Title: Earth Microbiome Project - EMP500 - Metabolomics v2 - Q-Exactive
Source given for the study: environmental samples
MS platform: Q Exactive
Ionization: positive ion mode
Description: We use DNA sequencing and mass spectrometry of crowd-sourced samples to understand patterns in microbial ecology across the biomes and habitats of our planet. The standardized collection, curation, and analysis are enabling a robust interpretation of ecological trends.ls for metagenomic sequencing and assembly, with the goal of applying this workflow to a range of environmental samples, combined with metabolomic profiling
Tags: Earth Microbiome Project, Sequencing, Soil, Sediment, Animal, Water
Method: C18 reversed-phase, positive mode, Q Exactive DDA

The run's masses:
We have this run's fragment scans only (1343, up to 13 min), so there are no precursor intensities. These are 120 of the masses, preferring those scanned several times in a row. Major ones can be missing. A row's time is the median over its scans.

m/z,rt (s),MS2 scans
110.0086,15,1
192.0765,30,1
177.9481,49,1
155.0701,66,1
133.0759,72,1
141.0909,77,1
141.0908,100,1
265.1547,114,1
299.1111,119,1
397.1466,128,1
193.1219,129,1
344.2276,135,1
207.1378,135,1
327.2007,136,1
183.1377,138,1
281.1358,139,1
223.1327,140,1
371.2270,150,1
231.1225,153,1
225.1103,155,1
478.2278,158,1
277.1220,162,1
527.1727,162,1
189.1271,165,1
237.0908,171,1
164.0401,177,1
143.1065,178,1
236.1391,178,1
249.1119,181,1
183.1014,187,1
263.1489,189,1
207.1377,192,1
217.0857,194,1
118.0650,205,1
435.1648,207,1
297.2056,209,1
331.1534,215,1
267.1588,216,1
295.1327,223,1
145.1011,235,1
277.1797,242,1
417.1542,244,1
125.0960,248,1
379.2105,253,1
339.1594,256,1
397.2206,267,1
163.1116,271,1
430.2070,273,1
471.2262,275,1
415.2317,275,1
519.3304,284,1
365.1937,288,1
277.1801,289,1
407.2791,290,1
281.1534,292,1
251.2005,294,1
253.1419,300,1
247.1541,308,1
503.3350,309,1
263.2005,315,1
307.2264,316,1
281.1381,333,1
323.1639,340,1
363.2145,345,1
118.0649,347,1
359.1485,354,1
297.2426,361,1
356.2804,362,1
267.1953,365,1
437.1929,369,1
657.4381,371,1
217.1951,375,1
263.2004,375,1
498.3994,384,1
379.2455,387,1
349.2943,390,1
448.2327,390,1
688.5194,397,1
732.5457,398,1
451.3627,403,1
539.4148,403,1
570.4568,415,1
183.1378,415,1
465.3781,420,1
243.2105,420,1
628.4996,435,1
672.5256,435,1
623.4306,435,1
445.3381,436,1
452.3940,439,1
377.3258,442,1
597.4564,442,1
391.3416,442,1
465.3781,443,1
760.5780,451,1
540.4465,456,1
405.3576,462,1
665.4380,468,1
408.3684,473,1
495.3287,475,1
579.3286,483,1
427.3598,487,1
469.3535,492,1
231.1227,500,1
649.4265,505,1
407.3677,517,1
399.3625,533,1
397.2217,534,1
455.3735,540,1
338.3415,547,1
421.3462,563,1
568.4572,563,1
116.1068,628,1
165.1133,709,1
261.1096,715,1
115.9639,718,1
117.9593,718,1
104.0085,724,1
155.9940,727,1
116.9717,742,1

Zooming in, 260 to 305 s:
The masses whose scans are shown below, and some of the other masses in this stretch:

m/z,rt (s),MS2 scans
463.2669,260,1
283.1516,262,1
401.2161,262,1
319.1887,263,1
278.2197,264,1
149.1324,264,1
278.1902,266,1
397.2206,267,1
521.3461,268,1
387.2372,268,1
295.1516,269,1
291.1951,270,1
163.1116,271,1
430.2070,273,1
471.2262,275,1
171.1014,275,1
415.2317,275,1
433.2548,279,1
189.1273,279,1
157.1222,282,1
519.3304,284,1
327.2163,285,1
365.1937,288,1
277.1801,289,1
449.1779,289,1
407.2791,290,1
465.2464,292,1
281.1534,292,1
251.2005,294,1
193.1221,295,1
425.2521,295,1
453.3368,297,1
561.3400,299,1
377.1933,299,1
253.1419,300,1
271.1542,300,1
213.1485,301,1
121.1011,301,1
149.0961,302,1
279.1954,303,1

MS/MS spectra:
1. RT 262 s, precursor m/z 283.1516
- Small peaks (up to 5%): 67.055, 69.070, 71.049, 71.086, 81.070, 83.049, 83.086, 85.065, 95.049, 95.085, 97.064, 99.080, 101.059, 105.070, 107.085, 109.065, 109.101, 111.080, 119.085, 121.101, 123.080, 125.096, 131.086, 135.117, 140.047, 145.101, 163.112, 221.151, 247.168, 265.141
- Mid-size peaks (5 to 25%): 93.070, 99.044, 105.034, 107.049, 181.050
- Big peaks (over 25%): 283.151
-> Ion formula C13H24NaO5+; adduct and structure open. This ion alone may not settle the call. (p = 0.97).
Peak assignments: 67.055: C5H7+; 69.070: C5H9+; 71.049: C4H7O+; 71.086: C5H11+; 81.070: C6H9+; 83.049: C5H7O+; 83.086: C6H11+; 85.065: C5H9O+; 93.070: C7H9+; 95.049: C6H7O+; 95.085: C7H11+; 97.064: C6H9O+; 99.044: C5H7O2+; 99.080: C6H11O+; 101.059: C5H9O2+; 105.034: C7H5O+; 105.070: C8H9+; 107.049: C7H7O+; 107.085: C8H11+; 109.065: C7H9O+; 109.101: C8H13+; 111.080: C7H11O+; 119.085: C9H11+; 123.080: C8H11O+; 125.096: C8H13O+; 131.086: C10H11+; 135.117: C10H15+; 140.047: C7H8O3+•; 145.101: C11H13+; 163.112: C11H15O+; 221.151: C12H22NaO2+; 265.141: C13H22NaO4+; 283.151: precursor

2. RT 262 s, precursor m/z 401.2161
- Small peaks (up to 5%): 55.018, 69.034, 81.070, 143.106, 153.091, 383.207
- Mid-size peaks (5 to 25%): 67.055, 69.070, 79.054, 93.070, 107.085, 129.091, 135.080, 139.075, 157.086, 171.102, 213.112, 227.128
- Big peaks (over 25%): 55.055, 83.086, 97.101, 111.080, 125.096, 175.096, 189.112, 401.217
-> Tentative composition C20H33O8+. (p = 0.70).
Peak assignments: 55.055: C4H7+; 67.055: C5H7+; 69.034: C4H5O+; 69.070: C5H9+; 79.054: C6H7+; 81.070: C6H9+; 83.086: C6H11+; 93.070: C7H9+; 97.101: C7H13+; 107.085: C8H11+; 111.080: C7H11O+; 125.096: C8H13O+; 129.091: C7H13O2+; 135.080: C9H11O+; 139.075: C8H11O2+; 153.091: C9H13O2+; 157.086: C8H13O3+; 171.102: C9H15O3+; 175.096: C8H15O4+; 189.112: C9H17O4+; 213.112: C11H17O4+; 227.128: C12H19O4+; 383.207: C20H31O7+; 401.217: precursor

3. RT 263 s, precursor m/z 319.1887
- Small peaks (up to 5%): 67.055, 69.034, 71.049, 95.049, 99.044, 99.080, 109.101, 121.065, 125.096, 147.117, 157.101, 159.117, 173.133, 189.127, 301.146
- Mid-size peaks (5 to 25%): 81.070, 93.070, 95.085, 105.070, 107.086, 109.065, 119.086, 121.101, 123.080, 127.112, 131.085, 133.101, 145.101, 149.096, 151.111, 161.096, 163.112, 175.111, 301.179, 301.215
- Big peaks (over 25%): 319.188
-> Losses from the precursor: H2O to 301.179. Low-mass fragments fit 173.133 C13H17+, 163.112 C11H15O+, 159.117 C12H15+, 157.101 C12H13+, 151.111 C10H15O+, 149.096 C10H13O+, 147.117 C11H15+, 145.101 C11H13+, 133.101 C10H13+, 131.085 C10H11+, 127.112 C8H15O+, 125.096 C8H13O+, 123.080 C8H11O+, 121.065 C8H9O+, 119.086 C9H11+, 109.101 C8H13+, 109.065 C7H9O+, 107.086 C8H11+, 105.070 C8H9+, 99.080 C6H11O+, 99.044 C5H7O2+, 95.085 C7H11+, 95.049 C6H7O+, 93.070 C7H9+, 81.070 C6H9+, 71.049 C4H7O+, 69.034 C4H5O+, 67.055 C5H7+.

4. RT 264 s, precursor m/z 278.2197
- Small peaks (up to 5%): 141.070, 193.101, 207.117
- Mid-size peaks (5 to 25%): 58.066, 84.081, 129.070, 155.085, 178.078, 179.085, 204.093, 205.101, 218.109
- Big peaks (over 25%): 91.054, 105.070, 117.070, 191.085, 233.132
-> Low-mass fragments fit 84.081 C5H10N+, 58.066 C3H8N+. Often a marker: 84.081 (lysine or pipecolate immonium); isomers are possible.

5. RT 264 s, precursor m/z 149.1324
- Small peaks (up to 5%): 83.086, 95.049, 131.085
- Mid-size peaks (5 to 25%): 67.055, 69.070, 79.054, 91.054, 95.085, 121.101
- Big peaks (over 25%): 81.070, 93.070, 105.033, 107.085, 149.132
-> Ion formula C11H17+; adduct and structure open. (p = 1.00).
Peak assignments: 67.055: C5H7+; 69.070: C5H9+; 79.054: C6H7+; 81.070: C6H9+; 91.054: C7H7+; 93.070: C7H9+; 95.085: C7H11+; 107.085: C8H11+; 149.132: precursor

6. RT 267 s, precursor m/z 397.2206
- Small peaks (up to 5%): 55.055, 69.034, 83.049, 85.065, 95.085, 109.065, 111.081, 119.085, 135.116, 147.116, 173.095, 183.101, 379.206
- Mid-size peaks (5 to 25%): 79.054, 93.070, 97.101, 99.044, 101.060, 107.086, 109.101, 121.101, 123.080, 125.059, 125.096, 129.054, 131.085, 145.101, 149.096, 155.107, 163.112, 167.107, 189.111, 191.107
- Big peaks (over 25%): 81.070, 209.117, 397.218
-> Tentative formulas, best first: C21H33O7+ 0.71. The first would be C21H32O7 as [M+H]+. If C21H33O7+: peaks explained: 209.117 C12H17O3+, 191.107 C12H15O2+, 189.111 C9H17O4+, 183.101 C10H15O3+, 173.095 C12H13O+, 167.107 C10H15O2+, 163.112 C11H15O+, 155.107 C9H15O2+, 149.096 C10H13O+, 147.116 C11H15+, 145.101 C11H13+, 135.116 C10H15+, 131.085 C10H11+, 129.054 C6H9O3+, 125.096 C8H13O+, 125.059 C7H9O2+, 123.080 C8H11O+, 119.085 C9H11+, 111.081 C7H11O+, 109.101 C8H13+, 109.065 C7H9O+, 107.086 C8H11+, 101.060 C5H9O2+, 99.044 C5H7O2+, 97.101 C7H13+, 95.085 C7H11+, 93.070 C7H9+, 85.065 C5H9O+, 83.049 C5H7O+, 81.070 C6H9+, 79.054 C6H7+, 69.034 C4H5O+, 55.055 C4H7+.

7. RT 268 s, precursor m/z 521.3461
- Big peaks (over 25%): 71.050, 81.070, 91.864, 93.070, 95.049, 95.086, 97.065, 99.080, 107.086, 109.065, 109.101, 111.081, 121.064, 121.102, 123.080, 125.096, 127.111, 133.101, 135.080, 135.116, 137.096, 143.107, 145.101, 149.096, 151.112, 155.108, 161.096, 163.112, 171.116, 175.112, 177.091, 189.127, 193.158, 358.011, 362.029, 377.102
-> Tentative composition C30H49O7+. (p = 0.80).
Peak assignments: 71.050: C4H7O+; 81.070: C6H9+; 93.070: C7H9+; 95.049: C6H7O+; 95.086: C7H11+; 97.065: C6H9O+; 99.080: C6H11O+; 107.086: C8H11+; 109.065: C7H9O+; 109.101: C8H13+; 111.081: C7H11O+; 121.064: C8H9O+; 123.080: C8H11O+; 125.096: C8H13O+; 127.111: C8H15O+; 133.101: C10H13+; 135.080: C9H11O+; 135.116: C10H15+; 137.096: C9H13O+; 143.107: C8H15O2+; 145.101: C11H13+; 149.096: C10H13O+; 151.112: C10H15O+; 161.096: C11H13O+; 163.112: C11H15O+; 171.116: C13H15+; 175.112: C12H15O+; 177.091: C11H13O2+; 189.127: C13H17O+; 193.158: C13H21O+

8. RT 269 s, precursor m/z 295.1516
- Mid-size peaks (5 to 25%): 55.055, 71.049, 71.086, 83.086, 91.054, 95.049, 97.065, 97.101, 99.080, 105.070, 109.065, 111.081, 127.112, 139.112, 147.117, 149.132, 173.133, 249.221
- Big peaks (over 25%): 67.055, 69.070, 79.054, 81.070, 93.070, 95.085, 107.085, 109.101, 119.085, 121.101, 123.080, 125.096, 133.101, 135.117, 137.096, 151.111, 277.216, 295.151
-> Tentative composition C14H24NaO5+. (p = 0.52).
Peak assignments: 55.055: C4H7+; 67.055: C5H7+; 69.070: C5H9+; 71.049: C4H7O+; 71.086: C5H11+; 79.054: C6H7+; 81.070: C6H9+; 83.086: C6H11+; 91.054: C7H7+; 93.070: C7H9+; 95.049: C6H7O+; 95.085: C7H11+; 97.065: C6H9O+; 97.101: C7H13+; 99.080: C6H11O+; 105.070: C8H9+; 107.085: C8H11+; 109.065: C7H9O+; 109.101: C8H13+; 111.081: C7H11O+; 119.085: C9H11+; 123.080: C8H11O+; 125.096: C8H13O+; 127.112: C8H15O+; 133.101: C10H13+; 135.117: C10H15+; 137.096: C9H13O+; 139.112: C9H15O+; 147.117: C11H15+; 149.132: C11H17+; 151.111: C10H15O+; 173.133: C13H17+; 295.151: precursor

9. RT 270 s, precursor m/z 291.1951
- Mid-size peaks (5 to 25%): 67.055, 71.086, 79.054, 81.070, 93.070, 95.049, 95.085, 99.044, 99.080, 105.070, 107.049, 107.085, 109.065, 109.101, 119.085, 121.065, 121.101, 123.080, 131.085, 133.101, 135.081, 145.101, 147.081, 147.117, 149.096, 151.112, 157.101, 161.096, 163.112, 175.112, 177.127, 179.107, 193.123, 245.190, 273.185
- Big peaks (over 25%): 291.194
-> A weak lead: FA 18:4;O2, C18H28O4, [M+H-H2O]+. (p = 0.50).
Peak assignments: 67.055: C5H7+; 71.086: C5H11+; 79.054: C6H7+; 81.070: C6H9+; 93.070: C7H9+; 95.049: C6H7O+; 95.085: C7H11+; 99.044: C5H7O2+; 99.080: C6H11O+; 105.070: C8H9+; 107.049: C7H7O+; 107.085: C8H11+; 109.065: C7H9O+; 109.101: C8H13+; 119.085: C9H11+; 121.065: C8H9O+; 123.080: C8H11O+; 131.085: C10H11+; 133.101: C10H13+; 135.081: C9H11O+; 145.101: C11H13+; 147.081: C10H11O+; 147.117: C11H15+; 149.096: C10H13O+; 151.112: C10H15O+; 157.101: C12H13+; 161.096: C11H13O+; 163.112: C11H15O+; 175.112: C12H15O+; 177.127: C12H17O+; 179.107: C11H15O2+; 193.123: C12H17O2+; 245.190: C17H25O+; 273.185: C18H25O2+; 291.194: precursor

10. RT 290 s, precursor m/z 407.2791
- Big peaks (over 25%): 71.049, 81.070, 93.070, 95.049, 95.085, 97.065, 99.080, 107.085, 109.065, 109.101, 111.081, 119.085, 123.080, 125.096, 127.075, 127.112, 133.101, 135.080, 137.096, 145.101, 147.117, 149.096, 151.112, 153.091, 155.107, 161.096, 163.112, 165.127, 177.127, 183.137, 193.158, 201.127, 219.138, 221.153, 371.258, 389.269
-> Ion formula C24H39O5+; adduct and structure open. (p = 0.97).
Peak assignments: 71.049: C4H7O+; 81.070: C6H9+; 93.070: C7H9+; 95.049: C6H7O+; 95.085: C7H11+; 97.065: C6H9O+; 99.080: C6H11O+; 107.085: C8H11+; 109.065: C7H9O+; 109.101: C8H13+; 111.081: C7H11O+; 119.085: C9H11+; 123.080: C8H11O+; 125.096: C8H13O+; 127.075: C7H11O2+; 127.112: C8H15O+; 133.101: C10H13+; 135.080: C9H11O+; 137.096: C9H13O+; 145.101: C11H13+; 147.117: C11H15+; 149.096: C10H13O+; 151.112: C10H15O+; 153.091: C9H13O2+; 155.107: C9H15O2+; 161.096: C11H13O+; 163.112: C11H15O+; 165.127: C11H17O+; 177.127: C12H17O+; 183.137: C11H19O2+; 193.158: C13H21O+; 201.127: C14H17O+; 219.138: C14H19O2+; 221.153: C14H21O2+; 371.258: C24H35O3+; 389.269: C24H37O4+

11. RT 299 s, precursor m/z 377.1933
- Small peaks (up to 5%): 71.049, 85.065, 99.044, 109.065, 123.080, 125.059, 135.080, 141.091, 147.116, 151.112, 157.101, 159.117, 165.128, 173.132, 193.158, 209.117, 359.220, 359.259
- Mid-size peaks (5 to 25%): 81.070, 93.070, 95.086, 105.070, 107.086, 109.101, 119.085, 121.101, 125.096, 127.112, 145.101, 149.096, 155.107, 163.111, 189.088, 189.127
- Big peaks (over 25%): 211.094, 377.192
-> Ion formula C19H30NaO6+; adduct and structure open. This ion alone may not settle the call. (p = 0.96).
Peak assignments: 71.049: C4H7O+; 81.070: C6H9+; 85.065: C5H9O+; 93.070: C7H9+; 95.086: C7H11+; 99.044: C5H7O2+; 105.070: C8H9+; 107.086: C8H11+; 109.065: C7H9O+; 109.101: C8H13+; 119.085: C9H11+; 123.080: C8H11O+; 125.059: C7H9O2+; 125.096: C8H13O+; 127.112: C8H15O+; 135.080: C9H11O+; 141.091: C8H13O2+; 145.101: C11H13+; 147.116: C11H15+; 149.096: C10H13O+; 151.112: C10H15O+; 155.107: C9H15O2+; 157.101: C12H13+; 159.117: C12H15+; 163.111: C11H15O+; 165.128: C11H17O+; 173.132: C13H17+; 189.088: C10H14NaO2+; 189.127: C13H17O+; 193.158: C13H21O+; 209.117: C12H17O3+; 211.094: C9H16NaO4+; 377.192: precursor

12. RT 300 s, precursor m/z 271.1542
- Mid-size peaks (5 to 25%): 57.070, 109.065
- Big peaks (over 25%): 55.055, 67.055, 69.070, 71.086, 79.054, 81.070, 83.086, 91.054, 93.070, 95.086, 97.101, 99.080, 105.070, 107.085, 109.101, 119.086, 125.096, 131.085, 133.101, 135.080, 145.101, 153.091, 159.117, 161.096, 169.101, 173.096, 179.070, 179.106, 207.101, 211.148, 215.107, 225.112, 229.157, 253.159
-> Ion formula C14H23O5+; adduct and structure open. This ion alone may not settle the call. (p = 0.95).
Peak assignments: 55.055: C4H7+; 57.070: C4H9+; 67.055: C5H7+; 69.070: C5H9+; 71.086: C5H11+; 79.054: C6H7+; 81.070: C6H9+; 83.086: C6H11+; 91.054: C7H7+; 93.070: C7H9+; 95.086: C7H11+; 97.101: C7H13+; 99.080: C6H11O+; 105.070: C8H9+; 107.085: C8H11+; 109.065: C7H9O+; 109.101: C8H13+; 119.086: C9H11+; 125.096: C8H13O+; 131.085: C10H11+; 133.101: C10H13+; 135.080: C9H11O+; 145.101: C11H13+; 153.091: C9H13O2+; 159.117: C12H15+; 161.096: C11H13O+; 169.101: C13H13+; 173.096: C12H13O+; 179.106: C11H15O2+; 207.101: C12H15O3+; 225.112: C12H17O4+

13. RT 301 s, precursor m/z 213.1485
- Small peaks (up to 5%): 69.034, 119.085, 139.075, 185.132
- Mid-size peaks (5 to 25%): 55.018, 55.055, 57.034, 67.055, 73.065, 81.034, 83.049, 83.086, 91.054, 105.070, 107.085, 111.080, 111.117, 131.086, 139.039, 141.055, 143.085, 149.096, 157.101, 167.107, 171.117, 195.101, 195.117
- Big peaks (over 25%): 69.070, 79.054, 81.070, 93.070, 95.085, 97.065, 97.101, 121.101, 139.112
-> Ion formula C12H21O3+; adduct and structure open. (p = 1.00).
Peak assignments: 55.018: C3H3O+; 55.055: C4H7+; 57.034: C3H5O+; 67.055: C5H7+; 69.034: C4H5O+; 69.070: C5H9+; 73.065: C4H9O+; 79.054: C6H7+; 81.034: C5H5O+; 81.070: C6H9+; 83.049: C5H7O+; 83.086: C6H11+; 91.054: C7H7+; 93.070: C7H9+; 95.085: C7H11+; 97.065: C6H9O+; 97.101: C7H13+; 105.070: C8H9+; 107.085: C8H11+; 111.080: C7H11O+; 111.117: C8H15+; 119.085: C9H11+; 131.086: C10H11+; 139.075: C8H11O2+; 139.112: C9H15O+; 141.055: C7H9O3+; 143.085: C11H11+; 149.096: C10H13O+; 167.107: C10H15O2+

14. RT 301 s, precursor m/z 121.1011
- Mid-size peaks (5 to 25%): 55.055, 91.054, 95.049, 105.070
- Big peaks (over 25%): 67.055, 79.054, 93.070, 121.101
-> Ion formula C9H13+; adduct and structure open. (p = 1.00).
Peak assignments: 55.055: C4H7+; 67.055: C5H7+; 79.054: C6H7+; 91.054: C7H7+; 93.070: C7H9+; 105.070: C8H9+

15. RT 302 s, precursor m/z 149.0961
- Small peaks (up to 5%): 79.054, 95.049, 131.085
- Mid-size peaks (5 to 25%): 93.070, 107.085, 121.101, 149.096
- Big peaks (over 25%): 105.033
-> Ion formula C10H13O+; adduct and structure open. (p = 1.00).
Peak assignments: 79.054: C6H7+; 93.070: C7H9+; 105.033: C7H5O+; 107.085: C8H11+; 131.085: C10H11+; 149.096: precursor

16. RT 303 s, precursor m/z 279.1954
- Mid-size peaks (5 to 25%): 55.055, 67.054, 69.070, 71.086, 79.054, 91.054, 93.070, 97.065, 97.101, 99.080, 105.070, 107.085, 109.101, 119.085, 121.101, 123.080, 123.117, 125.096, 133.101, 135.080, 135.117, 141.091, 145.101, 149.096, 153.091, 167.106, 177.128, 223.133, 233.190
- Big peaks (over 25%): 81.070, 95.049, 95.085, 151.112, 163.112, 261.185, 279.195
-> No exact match. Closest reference: FA 18:3;O2 ([M+H-H2O]+ 293.2111), shifted by -14.0157 (-CH2). That gives C17H27O3+. The link is tentative.
Peak assignments: 55.055: C4H7+; 67.054: C5H7+; 69.070: C5H9+; 71.086: C5H11+; 79.054: C6H7+; 81.070: C6H9+; 91.054: C7H7+; 93.070: C7H9+; 95.049: C6H7O+; 95.085: C7H11+; 97.065: C6H9O+; 97.101: C7H13+; 99.080: C6H11O+; 105.070: C8H9+; 107.085: C8H11+; 109.101: C8H13+; 119.085: C9H11+; 123.080: C8H11O+; 125.096: C8H13O+; 133.101: C10H13+; 135.080: C9H11O+; 135.117: C10H15+; 145.101: C11H13+; 149.096: C10H13O+; 151.112: C10H15O+; 153.091: C9H13O2+; 163.112: C11H15O+; 177.128: C12H17O+; 223.133: C13H19O3+; 261.185: C17H25O2+; 279.195: precursor

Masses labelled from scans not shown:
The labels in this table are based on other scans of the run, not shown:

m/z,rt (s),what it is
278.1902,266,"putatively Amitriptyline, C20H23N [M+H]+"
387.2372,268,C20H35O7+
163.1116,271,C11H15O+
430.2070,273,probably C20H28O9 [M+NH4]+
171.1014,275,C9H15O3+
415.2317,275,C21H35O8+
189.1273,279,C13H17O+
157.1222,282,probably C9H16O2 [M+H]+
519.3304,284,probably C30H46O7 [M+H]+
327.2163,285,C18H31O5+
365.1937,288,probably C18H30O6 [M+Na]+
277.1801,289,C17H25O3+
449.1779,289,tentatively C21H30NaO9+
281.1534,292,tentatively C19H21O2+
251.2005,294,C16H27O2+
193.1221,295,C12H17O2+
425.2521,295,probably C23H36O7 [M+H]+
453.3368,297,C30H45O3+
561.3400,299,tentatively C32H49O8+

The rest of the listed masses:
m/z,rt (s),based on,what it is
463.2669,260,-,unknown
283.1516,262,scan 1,probably C13H24NaO5+
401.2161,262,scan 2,tentatively C20H33O8+
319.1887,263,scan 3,unknown
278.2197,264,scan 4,unknown
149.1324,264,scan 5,C11H17+
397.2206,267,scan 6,unknown
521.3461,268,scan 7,tentatively C30H49O7+
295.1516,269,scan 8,tentatively C14H24NaO5+
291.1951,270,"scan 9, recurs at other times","tentatively FA 18:4;O2, C18H28O4 [M+H-H2O]+ (perhaps background, or a peak's tail)"
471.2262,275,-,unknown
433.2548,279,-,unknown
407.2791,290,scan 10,C24H39O5+
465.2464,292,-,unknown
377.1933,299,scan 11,probably C19H30NaO6+
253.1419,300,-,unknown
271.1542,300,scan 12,probably C14H23O5+
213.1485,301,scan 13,C12H21O3+
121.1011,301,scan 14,C9H13+
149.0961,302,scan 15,C10H13O+
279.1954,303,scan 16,C17H27O3+